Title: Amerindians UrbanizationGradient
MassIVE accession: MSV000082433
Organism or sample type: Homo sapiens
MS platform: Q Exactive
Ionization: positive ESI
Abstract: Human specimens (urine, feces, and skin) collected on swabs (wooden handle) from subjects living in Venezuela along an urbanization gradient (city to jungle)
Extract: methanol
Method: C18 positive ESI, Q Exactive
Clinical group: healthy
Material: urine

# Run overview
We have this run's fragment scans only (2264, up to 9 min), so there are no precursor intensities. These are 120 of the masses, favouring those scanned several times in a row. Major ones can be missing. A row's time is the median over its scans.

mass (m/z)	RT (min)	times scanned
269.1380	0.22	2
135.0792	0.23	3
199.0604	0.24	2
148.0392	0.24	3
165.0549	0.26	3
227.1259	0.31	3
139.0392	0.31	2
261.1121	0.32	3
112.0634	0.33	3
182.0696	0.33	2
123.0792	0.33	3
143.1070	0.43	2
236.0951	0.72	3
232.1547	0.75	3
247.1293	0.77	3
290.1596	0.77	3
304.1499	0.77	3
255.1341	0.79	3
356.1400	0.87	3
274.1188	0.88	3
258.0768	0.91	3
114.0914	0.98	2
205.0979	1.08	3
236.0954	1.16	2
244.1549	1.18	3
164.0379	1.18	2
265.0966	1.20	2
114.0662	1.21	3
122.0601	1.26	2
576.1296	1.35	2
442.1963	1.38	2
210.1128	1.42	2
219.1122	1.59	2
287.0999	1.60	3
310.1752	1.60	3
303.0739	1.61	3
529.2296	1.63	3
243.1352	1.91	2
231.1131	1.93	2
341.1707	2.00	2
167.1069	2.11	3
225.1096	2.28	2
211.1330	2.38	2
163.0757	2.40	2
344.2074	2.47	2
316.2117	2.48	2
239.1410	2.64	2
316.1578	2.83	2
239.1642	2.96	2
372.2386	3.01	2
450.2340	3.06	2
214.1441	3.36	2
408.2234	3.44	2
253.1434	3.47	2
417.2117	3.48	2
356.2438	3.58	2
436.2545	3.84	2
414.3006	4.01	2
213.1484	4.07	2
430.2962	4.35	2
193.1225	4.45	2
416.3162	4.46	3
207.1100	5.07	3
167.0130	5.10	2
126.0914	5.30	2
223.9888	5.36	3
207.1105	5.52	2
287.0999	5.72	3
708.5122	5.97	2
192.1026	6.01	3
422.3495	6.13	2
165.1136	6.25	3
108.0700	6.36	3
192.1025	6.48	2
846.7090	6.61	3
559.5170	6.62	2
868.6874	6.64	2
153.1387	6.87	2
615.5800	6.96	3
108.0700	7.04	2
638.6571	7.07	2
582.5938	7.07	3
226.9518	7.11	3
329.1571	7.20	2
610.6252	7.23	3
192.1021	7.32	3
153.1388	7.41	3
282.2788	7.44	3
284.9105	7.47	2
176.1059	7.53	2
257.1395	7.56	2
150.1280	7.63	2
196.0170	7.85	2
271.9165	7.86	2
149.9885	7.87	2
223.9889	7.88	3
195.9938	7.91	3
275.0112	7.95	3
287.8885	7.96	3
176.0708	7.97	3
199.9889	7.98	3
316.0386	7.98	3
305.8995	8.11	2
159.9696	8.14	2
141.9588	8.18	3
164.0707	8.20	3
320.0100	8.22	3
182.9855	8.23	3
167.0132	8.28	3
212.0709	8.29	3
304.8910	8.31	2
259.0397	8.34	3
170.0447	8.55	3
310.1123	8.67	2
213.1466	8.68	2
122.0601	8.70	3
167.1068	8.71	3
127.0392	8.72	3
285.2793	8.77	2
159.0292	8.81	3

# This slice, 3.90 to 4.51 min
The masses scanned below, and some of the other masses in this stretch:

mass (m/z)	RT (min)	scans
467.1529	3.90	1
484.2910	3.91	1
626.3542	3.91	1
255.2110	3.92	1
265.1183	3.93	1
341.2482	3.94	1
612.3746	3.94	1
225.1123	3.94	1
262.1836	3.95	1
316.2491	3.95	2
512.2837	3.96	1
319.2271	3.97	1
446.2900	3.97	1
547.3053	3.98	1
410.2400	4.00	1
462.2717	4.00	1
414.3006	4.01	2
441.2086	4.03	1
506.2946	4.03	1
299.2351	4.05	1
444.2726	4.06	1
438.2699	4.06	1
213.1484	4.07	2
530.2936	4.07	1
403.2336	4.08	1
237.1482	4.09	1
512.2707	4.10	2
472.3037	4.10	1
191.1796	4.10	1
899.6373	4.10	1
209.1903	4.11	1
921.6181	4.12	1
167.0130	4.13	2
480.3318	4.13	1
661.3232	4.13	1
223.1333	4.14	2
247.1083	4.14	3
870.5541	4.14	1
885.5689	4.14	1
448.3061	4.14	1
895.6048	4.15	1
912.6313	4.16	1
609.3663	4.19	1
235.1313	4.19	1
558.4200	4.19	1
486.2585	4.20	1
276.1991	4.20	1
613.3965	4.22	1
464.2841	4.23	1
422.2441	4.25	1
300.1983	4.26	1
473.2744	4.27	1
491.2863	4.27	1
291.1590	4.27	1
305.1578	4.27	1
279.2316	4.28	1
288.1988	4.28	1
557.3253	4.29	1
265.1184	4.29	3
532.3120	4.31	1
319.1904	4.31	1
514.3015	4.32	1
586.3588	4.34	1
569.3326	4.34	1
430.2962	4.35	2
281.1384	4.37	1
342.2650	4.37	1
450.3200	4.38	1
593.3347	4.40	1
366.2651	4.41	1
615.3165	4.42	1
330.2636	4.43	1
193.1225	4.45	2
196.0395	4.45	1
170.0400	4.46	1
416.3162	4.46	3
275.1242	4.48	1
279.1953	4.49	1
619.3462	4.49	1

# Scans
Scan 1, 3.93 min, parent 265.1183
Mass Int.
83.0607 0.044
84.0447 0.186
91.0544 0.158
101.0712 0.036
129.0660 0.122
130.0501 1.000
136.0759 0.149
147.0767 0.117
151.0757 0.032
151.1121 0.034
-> C13H16N2O4, seen as [M+H]+. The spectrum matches Phenylacetylglutamine, NC(=O)CCC(NC(=O)Cc1ccccc1)C(=O)O (MSI level 2).
Assigned peaks:
- 147.0767 = C5H11N2O3+ (*NC(CCC(N)=O)C(=O)O)
- 136.0759 = C8H10NO+ (*NC(=O)Cc1ccccc1)
- 130.0501 = C5H8NO3+ (*C(CCC(N)=O)C(=O)O)
- 129.0660 = C5H9N2O2+
- 101.0712 = C4H9N2O+
- 91.0544 = C7H7+ benzyl/tropylium
- 84.0447 = C4H6NO+
- 83.0607 = C4H7N2+

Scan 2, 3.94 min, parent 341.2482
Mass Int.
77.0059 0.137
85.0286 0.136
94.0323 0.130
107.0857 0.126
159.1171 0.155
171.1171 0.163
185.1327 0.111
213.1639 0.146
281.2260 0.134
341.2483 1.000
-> The ion is C23H33O2+. Estimated probability 1.00. Class: Steroids and steroid derivatives.
Assigned peaks:
- 341.2483 = precursor
- 281.2260 = C21H29+ loss of C2H4O2
- 213.1639 = C16H21+
- 185.1327 = C14H17+
- 171.1171 = C13H15+
- 159.1171 = C12H15+
- 107.0857 = C8H11+
- 85.0286 = C4H5O2+

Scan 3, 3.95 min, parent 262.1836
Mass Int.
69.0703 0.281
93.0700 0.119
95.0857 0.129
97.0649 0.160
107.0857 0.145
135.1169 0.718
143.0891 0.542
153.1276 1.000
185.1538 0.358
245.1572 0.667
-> Ion C13H28NO2S+; neutral C13H27NO2S, RDBE 1; structure open.
Assigned peaks:
- 245.1572 = C13H25O2S+ loss of NH3
- 185.1538 = C11H21O2+ loss of C2H7NS
- 153.1276 = C10H17O+
- 143.0891 = C8H15S+
- 135.1169 = C10H15+
- 107.0857 = C8H11+
- 97.0649 = C6H9O+
- 95.0857 = C7H11+
- 93.0700 = C7H9+
- 69.0703 = C5H9+

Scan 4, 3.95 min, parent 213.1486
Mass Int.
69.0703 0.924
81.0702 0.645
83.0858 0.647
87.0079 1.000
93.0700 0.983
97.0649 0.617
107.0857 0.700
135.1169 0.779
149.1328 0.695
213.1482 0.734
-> The ion is C12H21O3+. Estimated probability 1.00.
Assigned peaks:
- 213.1482 = precursor
- 149.1328 = C11H17+ loss of CH2O2 + H2O
- 135.1169 = C10H15+ loss of C2H6O3
- 107.0857 = C8H11+
- 97.0649 = C6H9O+
- 93.0700 = C7H9+
- 87.0079 = C3H3O3+
- 83.0858 = C6H11+
- 81.0702 = C6H9+
- 69.0703 = C5H9+

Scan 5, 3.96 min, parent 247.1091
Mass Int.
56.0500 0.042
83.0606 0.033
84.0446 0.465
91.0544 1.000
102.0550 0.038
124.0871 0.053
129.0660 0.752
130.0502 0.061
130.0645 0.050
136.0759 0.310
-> Antineoplaston A10, C13H14N2O3, [M+H]+, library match (level 2). SMILES O=C1CCC(NC(=O)Cc2ccccc2)C(=O)N1.
Assigned peaks:
- 136.0759 = C8H10NO+ (*NC(=O)Cc1ccccc1)
- 129.0660 = C5H9N2O2+ (*NC1CCC(=O)NC1=O)
- 91.0544 = C7H7+ benzyl/tropylium
- 84.0446 = C4H6NO+
- 83.0606 = C4H7N2+
- 56.0500 = C3H6N+

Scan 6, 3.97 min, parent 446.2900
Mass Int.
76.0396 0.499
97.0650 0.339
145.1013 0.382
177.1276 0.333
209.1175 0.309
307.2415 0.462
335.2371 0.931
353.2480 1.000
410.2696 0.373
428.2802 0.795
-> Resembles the [M+H-H2O]+ spectrum of glycohyocholic acid (CC(CCC(=O)NCC(=O)O)C1CCC2C3C(O)C(O)C4CC(O)CCC4(C)C3CCC12C, m/z 448.3057); the precursor differs by -H2. Ion formula C26H40NO5+. Treat the relationship as a lead only.
Assigned peaks:
- 428.2802 = C26H38NO4+ loss of H2O
- 410.2696 = C26H36NO3+ loss of 2 H2O
- 353.2480 = C24H33O2+ loss of C2H7NO3
- 335.2371 = C24H31O+
- 307.2415 = C23H31+
- 177.1276 = C12H17O+
- 145.1013 = C11H13+
- 76.0396 = C2H6NO2+

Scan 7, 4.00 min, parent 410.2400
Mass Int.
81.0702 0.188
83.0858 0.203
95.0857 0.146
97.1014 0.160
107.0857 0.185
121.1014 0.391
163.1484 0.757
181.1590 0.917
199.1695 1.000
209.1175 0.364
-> Likely formula C18H32O9 ([M+NH4]+, ion C18H36NO9+). Estimated probability 0.98.
Assigned peaks:
- 209.1175 = C12H17O3+
- 199.1695 = C12H23O2+
- 181.1590 = C12H21O+
- 163.1484 = C12H19+
- 121.1014 = C9H13+
- 107.0857 = C8H11+
- 97.1014 = C7H13+
- 95.0857 = C7H11+
- 83.0858 = C6H11+
- 81.0702 = C6H9+

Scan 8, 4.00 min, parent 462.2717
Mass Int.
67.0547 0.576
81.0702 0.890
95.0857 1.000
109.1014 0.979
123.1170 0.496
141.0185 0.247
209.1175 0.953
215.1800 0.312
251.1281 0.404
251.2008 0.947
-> Likely formula C22H36O9 ([M+NH4]+, ion C22H40NO9+). Estimated probability 0.92.
Assigned peaks:
- 251.2008 = C16H27O2+
- 251.1281 = C14H19O4+
- 215.1800 = C16H23+
- 209.1175 = C12H17O3+
- 141.0185 = C6H5O4+
- 123.1170 = C9H15+
- 109.1014 = C8H13+
- 95.0857 = C7H11+
- 81.0702 = C6H9+
- 67.0547 = C5H7+

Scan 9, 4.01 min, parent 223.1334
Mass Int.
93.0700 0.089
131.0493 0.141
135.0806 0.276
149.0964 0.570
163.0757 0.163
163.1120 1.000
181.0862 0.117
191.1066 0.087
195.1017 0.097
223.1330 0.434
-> The ion is C13H19O3+. Estimated probability 1.00.
Assigned peaks:
- 223.1330 = precursor
- 195.1017 = C11H15O3+ loss of C2H4
- 191.1066 = C12H15O2+ loss of CH4O
- 181.0862 = C10H13O3+ loss of C3H6
- 163.1120 = C11H15O+ loss of C2H4O2
- 163.0757 = C10H11O2+ loss of C3H8O
- 149.0964 = C10H13O+ loss of C3H6O2
- 135.0806 = C9H11O+ loss of C4H8O2
- 93.0700 = C7H9+

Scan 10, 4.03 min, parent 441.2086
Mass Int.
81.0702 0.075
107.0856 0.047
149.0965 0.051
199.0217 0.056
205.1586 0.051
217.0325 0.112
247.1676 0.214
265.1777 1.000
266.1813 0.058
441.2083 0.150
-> Likely formula C20H34O9 ([M+Na]+, ion C20H34NaO9+). Estimated probability 0.92.
Assigned peaks:
- 441.2083 = precursor
- 265.1777 = C14H26NaO3+
- 247.1676 = C14H24NaO2+
- 217.0325 = C6H10NaO7+
- 205.1586 = C14H21O+
- 199.0217 = C6H8NaO6+
- 149.0965 = C10H13O+
- 107.0856 = C8H11+
- 81.0702 = C6H9+

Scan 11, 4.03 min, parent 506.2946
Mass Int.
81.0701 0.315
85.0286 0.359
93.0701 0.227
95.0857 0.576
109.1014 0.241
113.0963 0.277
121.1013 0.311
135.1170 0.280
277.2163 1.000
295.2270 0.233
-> Likely formula C24H40O10 ([M+NH4]+, ion C24H44NO10+). Estimated probability 0.95.
Assigned peaks:
- 295.2270 = C18H31O3+
- 277.2163 = C18H29O2+
- 135.1170 = C10H15+
- 121.1013 = C9H13+
- 113.0963 = C7H13O+
- 109.1014 = C8H13+
- 95.0857 = C7H11+
- 93.0701 = C7H9+
- 85.0286 = C4H5O2+
- 81.0701 = C6H9+

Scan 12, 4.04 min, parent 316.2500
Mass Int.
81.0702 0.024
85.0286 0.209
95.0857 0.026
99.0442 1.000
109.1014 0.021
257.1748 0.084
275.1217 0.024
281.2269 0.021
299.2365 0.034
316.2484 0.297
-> The ion is C17H34NO4+. Estimated probability 1.00.
Assigned peaks:
- 316.2484 = precursor
- 257.1748 = C14H25O4+ loss of C3H9N
- 99.0442 = C5H7O2+
- 85.0286 = C4H5O2+

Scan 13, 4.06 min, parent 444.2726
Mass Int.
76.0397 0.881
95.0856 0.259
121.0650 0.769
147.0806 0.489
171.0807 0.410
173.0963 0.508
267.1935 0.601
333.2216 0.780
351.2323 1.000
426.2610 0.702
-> Level 4: C26H38NO5+.
Assigned peaks:
- 351.2323 = C24H31O2+ loss of C2H7NO3
- 333.2216 = C24H29O+
- 173.0963 = C12H13O+
- 171.0807 = C12H11O+
- 147.0806 = C10H11O+
- 121.0650 = C8H9O+
- 95.0856 = C7H11+
- 76.0397 = C2H6NO2+

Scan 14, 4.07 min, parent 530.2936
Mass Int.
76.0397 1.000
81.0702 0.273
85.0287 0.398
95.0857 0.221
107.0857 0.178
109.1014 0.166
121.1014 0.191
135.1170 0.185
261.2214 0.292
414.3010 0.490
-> Tentative composition C24H45NNaO10+. Another ion of the same compound would help confirm this. Estimated probability 0.84.
Assigned peaks:
- 261.2214 = C18H29O+
- 135.1170 = C10H15+
- 121.1014 = C9H13+
- 109.1014 = C8H13+
- 107.0857 = C8H11+
- 95.0857 = C7H11+
- 85.0287 = C4H5O2+
- 81.0702 = C6H9+
- 76.0397 = C2H6NO2+

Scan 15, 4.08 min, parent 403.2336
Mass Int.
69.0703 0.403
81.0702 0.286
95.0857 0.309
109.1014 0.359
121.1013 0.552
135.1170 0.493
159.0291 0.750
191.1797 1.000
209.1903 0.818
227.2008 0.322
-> The ion is C20H35O8+. Estimated probability 0.97.
Assigned peaks:
- 227.2008 = C14H27O2+
- 209.1903 = C14H25O+
- 191.1797 = C14H23+
- 159.0291 = C6H7O5+
- 135.1170 = C10H15+
- 121.1013 = C9H13+
- 109.1014 = C8H13+
- 95.0857 = C7H11+
- 81.0702 = C6H9+
- 69.0703 = C5H9+

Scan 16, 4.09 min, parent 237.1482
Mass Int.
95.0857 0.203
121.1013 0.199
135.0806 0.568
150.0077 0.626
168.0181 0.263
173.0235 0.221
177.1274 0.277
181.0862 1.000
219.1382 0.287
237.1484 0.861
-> The ion is C14H21O3+. Estimated probability 0.99.
Assigned peaks:
- 237.1484 = precursor
- 219.1382 = C14H19O2+ loss of H2O
- 181.0862 = C10H13O3+ loss of C4H8
- 177.1274 = C12H17O+ loss of C2H4O2
- 135.0806 = C9H11O+
- 121.1013 = C9H13+
- 95.0857 = C7H11+

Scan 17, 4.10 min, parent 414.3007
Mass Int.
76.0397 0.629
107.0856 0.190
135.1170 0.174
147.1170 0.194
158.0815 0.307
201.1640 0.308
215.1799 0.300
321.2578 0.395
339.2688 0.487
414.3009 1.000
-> The ion is C26H40NO3+. May be an in-source fragment. Estimated probability 1.00.
Assigned peaks:
- 414.3009 = precursor
- 339.2688 = C24H35O+ loss of C2H5NO2
- 321.2578 = C24H33+ loss of C2H7NO3
- 215.1799 = C16H23+
- 201.1640 = C15H21+
- 158.0815 = C7H12NO3+
- 147.1170 = C11H15+
- 135.1170 = C10H15+
- 107.0856 = C8H11+
- 76.0397 = C2H6NO2+

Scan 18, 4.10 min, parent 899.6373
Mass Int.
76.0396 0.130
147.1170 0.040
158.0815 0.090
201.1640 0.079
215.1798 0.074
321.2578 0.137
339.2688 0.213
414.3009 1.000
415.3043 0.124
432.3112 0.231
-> The ion is C52H87N2O10+. Estimated probability 1.00.
Assigned peaks:
- 432.3112 = C26H42NO4+
- 414.3009 = C26H40NO3+
- 339.2688 = C24H35O+
- 321.2578 = C24H33+
- 215.1798 = C16H23+
- 201.1640 = C15H21+
- 158.0815 = C7H12NO3+
- 76.0396 = C2H6NO2+

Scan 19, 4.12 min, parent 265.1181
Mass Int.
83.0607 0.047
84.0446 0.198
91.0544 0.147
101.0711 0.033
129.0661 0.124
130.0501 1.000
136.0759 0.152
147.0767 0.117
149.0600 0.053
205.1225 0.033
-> [M+H]+ of Phenylacetylglutamine (C13H16N2O4); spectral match. C(N)(=O)CCC(NC(=O)Cc1ccccc1)C(=O)O.
Assigned peaks:
- 147.0767 = C5H11N2O3+ (*NC(CCC(N)=O)C(=O)O)
- 136.0759 = C8H10NO+ (*NC(=O)Cc1ccccc1)
- 130.0501 = C5H8NO3+ (*C(CCC(N)=O)C(=O)O)
- 129.0661 = C5H9N2O2+
- 101.0711 = C4H9N2O+
- 91.0544 = C7H7+ benzyl/tropylium
- 84.0446 = C4H6NO+
- 83.0607 = C4H7N2+

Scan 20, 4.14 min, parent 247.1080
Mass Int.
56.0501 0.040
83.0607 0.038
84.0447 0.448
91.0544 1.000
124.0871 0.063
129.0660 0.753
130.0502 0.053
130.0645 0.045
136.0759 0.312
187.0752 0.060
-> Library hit: Antineoplaston A10; C13H14N2O3; [M+H]+; O=C1CCC(NC(=O)Cc2ccccc2)C(=O)N1.
Assigned peaks:
- 136.0759 = C8H10NO+ (*NC(=O)Cc1ccccc1)
- 129.0660 = C5H9N2O2+ (*NC1CCC(=O)NC1=O)
- 91.0544 = C7H7+ benzyl/tropylium
- 84.0447 = C4H6NO+
- 83.0607 = C4H7N2+
- 56.0501 = C3H6N+

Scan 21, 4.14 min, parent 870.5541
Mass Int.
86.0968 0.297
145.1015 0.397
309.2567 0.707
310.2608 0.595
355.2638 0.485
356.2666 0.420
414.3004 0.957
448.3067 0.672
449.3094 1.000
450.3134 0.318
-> Small ions: 145.1015 C11H13+, 86.0968 C5H12N+. Often a marker: 86.0968 (leucine or isoleucine immonium); isomers are possible.

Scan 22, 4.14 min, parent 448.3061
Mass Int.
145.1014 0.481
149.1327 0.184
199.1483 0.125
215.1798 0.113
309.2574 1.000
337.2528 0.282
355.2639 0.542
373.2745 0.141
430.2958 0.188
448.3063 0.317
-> The ion is C26H42NO5+. Estimated probability 1.00.
Assigned peaks:
- 448.3063 = precursor
- 430.2958 = C26H40NO4+ loss of H2O
- 373.2745 = C24H37O3+ loss of C2H5NO2
- 355.2639 = C24H35O2+ loss of C2H7NO3
- 337.2528 = C24H33O+
- 309.2574 = C23H33+
- 215.1798 = C16H23+
- 199.1483 = C15H19+
- 149.1327 = C11H17+
- 145.1014 = C11H13+

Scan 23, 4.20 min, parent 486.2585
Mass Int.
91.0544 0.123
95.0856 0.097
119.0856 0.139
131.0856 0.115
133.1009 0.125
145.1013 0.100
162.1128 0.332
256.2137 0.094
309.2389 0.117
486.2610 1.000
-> Small ions: 145.1013 C11H13+, 133.1009 C10H13+, 131.0856 C10H11+, 119.0856 C9H11+, 95.0856 C7H11+, 91.0544 C7H7+. Often a marker: 91.0544 (benzyl or tropylium); isomers are possible.

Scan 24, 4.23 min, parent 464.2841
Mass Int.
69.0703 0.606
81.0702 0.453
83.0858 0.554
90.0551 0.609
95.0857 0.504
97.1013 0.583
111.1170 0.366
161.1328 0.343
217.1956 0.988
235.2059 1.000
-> Tentative composition C22H42NO9+. A better scan would help confirm this. Estimated probability 0.89.
Assigned peaks:
- 235.2059 = C16H27O+
- 217.1956 = C16H25+
- 161.1328 = C12H17+
- 111.1170 = C8H15+
- 97.1013 = C7H13+
- 95.0857 = C7H11+
- 83.0858 = C6H11+
- 81.0702 = C6H9+
- 69.0703 = C5H9+

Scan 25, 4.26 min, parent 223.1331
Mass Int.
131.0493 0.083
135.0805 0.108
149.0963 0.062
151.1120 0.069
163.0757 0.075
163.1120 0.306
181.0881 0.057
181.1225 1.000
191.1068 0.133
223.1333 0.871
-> Likely formula C13H18O3 ([M+H]+, ion C13H19O3+). Estimated probability 0.75.
Assigned peaks:
- 223.1333 = precursor
- 191.1068 = C12H15O2+ loss of CH4O
- 181.1225 = C11H17O2+ loss of C2H2O
- 163.1120 = C11H15O+ loss of C2H4O2
- 163.0757 = C10H11O2+ loss of C3H8O
- 151.1120 = C10H15O+ loss of C3H4O2
- 149.0963 = C10H13O+ loss of C3H6O2
- 135.0805 = C9H11O+ loss of C4H8O2

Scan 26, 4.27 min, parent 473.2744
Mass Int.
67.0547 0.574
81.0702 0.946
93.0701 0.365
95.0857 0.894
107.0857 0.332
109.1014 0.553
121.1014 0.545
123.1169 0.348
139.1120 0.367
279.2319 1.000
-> Tentative composition C24H41O9+. Estimated probability 0.64.
Assigned peaks:
- 279.2319 = C18H31O2+
- 139.1120 = C9H15O+
- 123.1169 = C9H15+
- 121.1014 = C9H13+
- 109.1014 = C8H13+
- 107.0857 = C8H11+
- 95.0857 = C7H11+
- 93.0701 = C7H9+
- 81.0702 = C6H9+
- 67.0547 = C5H7+

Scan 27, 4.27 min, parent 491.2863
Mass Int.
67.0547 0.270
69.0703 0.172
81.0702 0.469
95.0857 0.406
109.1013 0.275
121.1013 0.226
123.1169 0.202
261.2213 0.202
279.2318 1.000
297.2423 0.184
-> Likely formula C24H42O10 ([M+H]+, ion C24H43O10+). Estimated probability 0.87. Class: Fatty Acyls.
Possible structures for C24H42O10 [M+H]+ (probability):
- 9-Hydroxy-10-O-glucuronoside-12Z-octadecenoate, CCCCCC=CCC(OC1OC(C(=O)O)C(O)C(O)C1O)C(O)CCCCCCCC(=O)O 0.10
- 12-Hydroxy-13-O-glucuronoside-octadec-9Z-enoate, CCCCCC(O)C(CC=CCCCCCCCC(=O)O)OC1OC(C(=O)O)C(O)C(O)C1O 0.08
- 12-O-Glucuronoside-13-hydroxyoctadec-9Z-enoate, CCCCCC(OC1OC(C(=O)O)C(O)C(O)C1O)C(O)CC=CCCCCCCCC(=O)O 0.08
- not listed 0.74
Assigned peaks:
- 297.2423 = C18H33O3+
- 279.2318 = C18H31O2+
- 261.2213 = C18H29O+
- 123.1169 = C9H15+
- 121.1013 = C9H13+
- 109.1013 = C8H13+
- 95.0857 = C7H11+
- 81.0702 = C6H9+
- 69.0703 = C5H9+
- 67.0547 = C5H7+

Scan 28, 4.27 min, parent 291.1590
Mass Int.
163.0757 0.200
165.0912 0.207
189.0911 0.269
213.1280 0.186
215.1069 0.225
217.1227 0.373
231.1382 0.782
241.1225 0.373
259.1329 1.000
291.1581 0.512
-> Likely formula C17H22O4 ([M+H]+, ion C17H23O4+). Estimated probability 0.76.
Possible structures for C17H22O4 [M+H]+ (probability):
- COC(=O)CCC(C)=CCC1=C(C)C(=O)C(C)=C(C)C1=O 0.25
- CC(=CCCC(=O)O)CCC1=C(C)C(=O)C(C)=C(C)C1=O 0.05
- COC(=O)C1CCC(C2=C(C)C(=O)C(C)=C(C)C2=O)CC1 0.04
- not listed 0.66
Assigned peaks:
- 291.1581 = precursor
- 259.1329 = C16H19O3+ loss of CH4O
- 241.1225 = C16H17O2+
- 231.1382 = C15H19O2+ loss of C2H4O2
- 217.1227 = C14H17O2+ loss of C3H6O2
- 215.1069 = C14H15O2+ loss of C3H8O2
- 213.1280 = C15H17O+ loss of C2H6O3
- 189.0911 = C12H13O2+
- 165.0912 = C10H13O2+
- 163.0757 = C10H11O2+

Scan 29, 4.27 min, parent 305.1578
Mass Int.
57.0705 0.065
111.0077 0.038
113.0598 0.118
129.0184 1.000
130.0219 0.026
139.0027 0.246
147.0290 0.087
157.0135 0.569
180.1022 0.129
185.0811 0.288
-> Tentatively 5-butoxy-3-butoxycarbonyl-3-hydroxy-5-oxopentanoic acid, CCCCOC(=O)CC(O)(CC(=O)O)C(=O)OCCCC or a related isomer (C14H24O7, [M+H]+). Estimated probability 0.52.
Possible structures for C14H24O7 [M+H]+ (probability):
- 5-butoxy-3-butoxycarbonyl-3-hydroxy-5-oxopentanoic acid, CCCCOC(=O)CC(O)(CC(=O)O)C(=O)OCCCC 0.36
- 1,3-Dibutyl citrate, CCCCOC(=O)CC(O)(CC(=O)OCCCC)C(=O)O 0.22
- CCCCOC(=O)CC(O)(CC(=O)OCC)C(=O)OCC 0.03
- not listed 0.39
Assigned peaks:
- 185.0811 = C9H13O4+
- 157.0135 = C6H5O5+
- 147.0290 = C5H7O5+
- 129.0184 = C5H5O4+
- 113.0598 = C6H9O2+
- 57.0705 = C4H9+

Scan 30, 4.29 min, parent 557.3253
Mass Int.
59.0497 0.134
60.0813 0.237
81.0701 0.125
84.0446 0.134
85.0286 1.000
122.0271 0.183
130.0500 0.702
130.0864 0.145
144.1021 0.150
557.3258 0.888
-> Small ions: 130.0500 C5H8NO3+, 85.0286 C4H5O2+, 84.0446 C4H6NO+, 81.0701 C6H9+, 60.0813 C3H10N+, 59.0497 C3H7O+. Often a marker: 85.0286 (the acylcarnitine marker); isomers are possible.

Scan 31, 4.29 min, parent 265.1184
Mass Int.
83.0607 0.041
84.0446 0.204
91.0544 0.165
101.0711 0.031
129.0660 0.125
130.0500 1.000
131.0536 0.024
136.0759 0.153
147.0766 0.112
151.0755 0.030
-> C13H16N2O4, seen as [M+H]+. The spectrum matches Phenylacetylglutamine, NC(=O)CCC(NC(=O)Cc1ccccc1)C(=O)O (MSI level 2).
Assigned peaks:
- 147.0766 = C5H11N2O3+ (*NC(CCC(N)=O)C(=O)O)
- 136.0759 = C8H10NO+ (*NC(=O)Cc1ccccc1)
- 130.0500 = C5H8NO3+ (*C(CCC(N)=O)C(=O)O)
- 129.0660 = C5H9N2O2+
- 101.0711 = C4H9N2O+
- 91.0544 = C7H7+ benzyl/tropylium
- 84.0446 = C4H6NO+
- 83.0607 = C4H7N2+

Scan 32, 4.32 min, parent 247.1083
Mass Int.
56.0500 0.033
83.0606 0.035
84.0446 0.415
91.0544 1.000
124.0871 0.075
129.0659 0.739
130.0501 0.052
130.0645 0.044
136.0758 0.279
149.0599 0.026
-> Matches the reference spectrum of Antineoplaston A10. Formula C13H14N2O3, ion [M+H]+, structure O=C1CCC(NC(=O)Cc2ccccc2)C(=O)N1.
Assigned peaks:
- 136.0758 = C8H10NO+ (*NC(=O)Cc1ccccc1)
- 129.0659 = C5H9N2O2+ (*NC1CCC(=O)NC1=O)
- 91.0544 = C7H7+ benzyl/tropylium
- 84.0446 = C4H6NO+
- 83.0606 = C4H7N2+
- 56.0500 = C3H6N+

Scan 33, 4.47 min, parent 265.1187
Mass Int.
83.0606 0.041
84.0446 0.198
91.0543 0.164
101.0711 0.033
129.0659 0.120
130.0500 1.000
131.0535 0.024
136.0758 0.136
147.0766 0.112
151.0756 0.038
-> Phenylacetylglutamine, C13H16N2O4, [M+H]+, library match (level 2). SMILES NC(=O)CCC(NC(=O)Cc1ccccc1)C(=O)O.
Assigned peaks:
- 147.0766 = C5H11N2O3+ (*NC(CCC(N)=O)C(=O)O)
- 136.0758 = C8H10NO+ (*NC(=O)Cc1ccccc1)
- 130.0500 = C5H8NO3+ (*C(CCC(N)=O)C(=O)O)
- 129.0659 = C5H9N2O2+
- 101.0711 = C4H9N2O+
- 91.0543 = C7H7+ benzyl/tropylium
- 84.0446 = C4H6NO+
- 83.0606 = C4H7N2+

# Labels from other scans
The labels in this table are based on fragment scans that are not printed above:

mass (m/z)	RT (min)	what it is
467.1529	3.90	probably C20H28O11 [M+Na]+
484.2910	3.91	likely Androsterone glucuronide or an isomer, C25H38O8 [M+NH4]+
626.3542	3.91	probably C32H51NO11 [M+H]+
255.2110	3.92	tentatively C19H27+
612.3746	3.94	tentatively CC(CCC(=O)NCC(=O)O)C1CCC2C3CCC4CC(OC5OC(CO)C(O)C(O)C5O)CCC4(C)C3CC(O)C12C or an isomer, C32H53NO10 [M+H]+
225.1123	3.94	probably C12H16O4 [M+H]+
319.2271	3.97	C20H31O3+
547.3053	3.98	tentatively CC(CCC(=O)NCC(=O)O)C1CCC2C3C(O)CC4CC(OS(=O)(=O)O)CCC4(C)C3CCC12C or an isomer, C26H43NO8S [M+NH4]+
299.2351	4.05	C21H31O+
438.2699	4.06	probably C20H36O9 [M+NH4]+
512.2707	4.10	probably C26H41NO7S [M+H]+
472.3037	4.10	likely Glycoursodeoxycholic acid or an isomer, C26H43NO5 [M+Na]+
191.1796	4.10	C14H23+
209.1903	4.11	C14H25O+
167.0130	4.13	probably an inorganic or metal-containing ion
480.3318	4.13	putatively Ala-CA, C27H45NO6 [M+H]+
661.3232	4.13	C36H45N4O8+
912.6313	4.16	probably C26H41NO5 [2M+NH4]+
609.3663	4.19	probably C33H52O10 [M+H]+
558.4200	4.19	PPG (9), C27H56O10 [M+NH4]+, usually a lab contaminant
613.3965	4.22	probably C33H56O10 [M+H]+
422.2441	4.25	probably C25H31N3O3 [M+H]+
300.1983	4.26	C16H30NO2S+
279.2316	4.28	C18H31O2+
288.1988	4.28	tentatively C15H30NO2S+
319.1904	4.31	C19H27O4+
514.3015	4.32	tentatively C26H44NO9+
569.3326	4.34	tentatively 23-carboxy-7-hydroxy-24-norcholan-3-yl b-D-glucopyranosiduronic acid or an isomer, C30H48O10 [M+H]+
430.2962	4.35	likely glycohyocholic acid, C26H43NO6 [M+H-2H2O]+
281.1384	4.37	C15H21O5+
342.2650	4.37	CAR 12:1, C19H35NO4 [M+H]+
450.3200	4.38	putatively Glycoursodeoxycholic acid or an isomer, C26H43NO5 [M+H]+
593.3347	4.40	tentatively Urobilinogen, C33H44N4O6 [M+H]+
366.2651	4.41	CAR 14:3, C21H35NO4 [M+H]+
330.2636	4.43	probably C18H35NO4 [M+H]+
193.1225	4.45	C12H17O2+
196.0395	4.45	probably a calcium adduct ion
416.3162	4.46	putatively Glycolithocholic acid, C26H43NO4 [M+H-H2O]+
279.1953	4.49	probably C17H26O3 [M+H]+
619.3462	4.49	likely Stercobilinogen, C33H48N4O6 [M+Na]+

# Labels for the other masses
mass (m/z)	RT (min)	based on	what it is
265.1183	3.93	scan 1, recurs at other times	putatively Phenylacetylglutamine, C13H16N2O4 [M+H]+ (perhaps background, or a peak's tail)
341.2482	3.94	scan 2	C23H33O2+
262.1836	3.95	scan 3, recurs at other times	C13H28NO2S+ (perhaps background, or a peak's tail)
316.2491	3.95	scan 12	C17H34NO4+
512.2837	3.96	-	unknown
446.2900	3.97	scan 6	C26H40NO5+
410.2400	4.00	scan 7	probably C18H32O9 [M+NH4]+
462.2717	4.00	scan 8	probably C22H36O9 [M+NH4]+
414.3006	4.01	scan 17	C26H40NO3+
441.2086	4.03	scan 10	probably C20H34O9 [M+Na]+
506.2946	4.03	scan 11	probably C24H40O10 [M+NH4]+
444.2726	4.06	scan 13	C26H38NO5+
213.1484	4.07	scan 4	C12H21O3+
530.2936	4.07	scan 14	tentatively C24H45NNaO10+
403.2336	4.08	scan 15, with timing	probably [M+H-H2O]+ of the molecule that gives 438.2699 (C20H36O9)
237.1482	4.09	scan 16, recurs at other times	C14H21O3+ (perhaps background, or a peak's tail)
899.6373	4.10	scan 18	C52H87N2O10+
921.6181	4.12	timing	probably [2M+Na]+ of the molecule that gives 472.3037 (likely Glycoursodeoxycholic acid or an isomer)
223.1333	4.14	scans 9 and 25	probably C13H18O3 [M+H]+
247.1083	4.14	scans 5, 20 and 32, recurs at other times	putatively Antineoplaston A10, C13H14N2O3 [M+H]+ (perhaps background, or a peak's tail)
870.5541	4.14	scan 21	unknown
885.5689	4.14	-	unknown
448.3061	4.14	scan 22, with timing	probably [M+H]+ of the molecule that gives 912.6313 (C26H41NO5)
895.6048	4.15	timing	probably [2M+H]+ of the molecule that gives 912.6313 (C26H41NO5)
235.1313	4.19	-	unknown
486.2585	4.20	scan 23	unknown
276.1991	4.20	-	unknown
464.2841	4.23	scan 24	tentatively C22H42NO9+
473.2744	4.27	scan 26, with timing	probably [M+H-H2O]+ of the molecule that gives 491.2863 (C24H42O10)
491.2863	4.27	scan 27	probably C24H42O10 [M+H]+
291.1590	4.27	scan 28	probably C17H22O4 [M+H]+
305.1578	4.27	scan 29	tentatively 5-butoxy-3-butoxycarbonyl-3-hydroxy-5-oxopentanoic acid or an isomer, C14H24O7 [M+H]+
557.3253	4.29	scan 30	unknown
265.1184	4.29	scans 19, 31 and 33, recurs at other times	putatively Phenylacetylglutamine, C13H16N2O4 [M+H]+ (perhaps background, or a peak's tail)
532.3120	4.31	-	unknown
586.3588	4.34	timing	probably [M+NH4]+ of the molecule that gives 569.3326 (C30H48O10)
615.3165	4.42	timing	probably [M+Na]+ of the molecule that gives 593.3347 (tentatively Urobilinogen)
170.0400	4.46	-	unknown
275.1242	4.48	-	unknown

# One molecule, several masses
- At 4.06 min, 2 masses probably come from one molecule, C20H36O9: 438.2699 [M+NH4]+ and 403.2336 [M+H-H2O]+.
- At 4.10 min, 2 masses probably come from one molecule, likely Glycoursodeoxycholic acid or an isomer (C26H43NO5): 472.3037 [M+Na]+ and 921.6181 [2M+Na]+.
- At 4.16 min, 3 masses probably come from one molecule, C26H41NO5: 912.6313 [2M+NH4]+, 448.3061 [M+H]+ and 895.6048 [2M+H]+.
- At 4.27 min, 2 masses probably come from one molecule, C24H42O10: 491.2863 [M+H]+ and 473.2744 [M+H-H2O]+.
- At 4.34 min, 2 masses probably come from one molecule, tentatively 23-carboxy-7-hydroxy-24-norcholan-3-yl b-D-glucopyranosiduronic acid or an isomer (C30H48O10): 569.3326 [M+H]+ and 586.3588 [M+NH4]+.
- At 4.40 min, 2 masses probably come from one molecule, tentatively Urobilinogen (C33H44N4O6): 593.3347 [M+H]+ and 615.3165 [M+Na]+.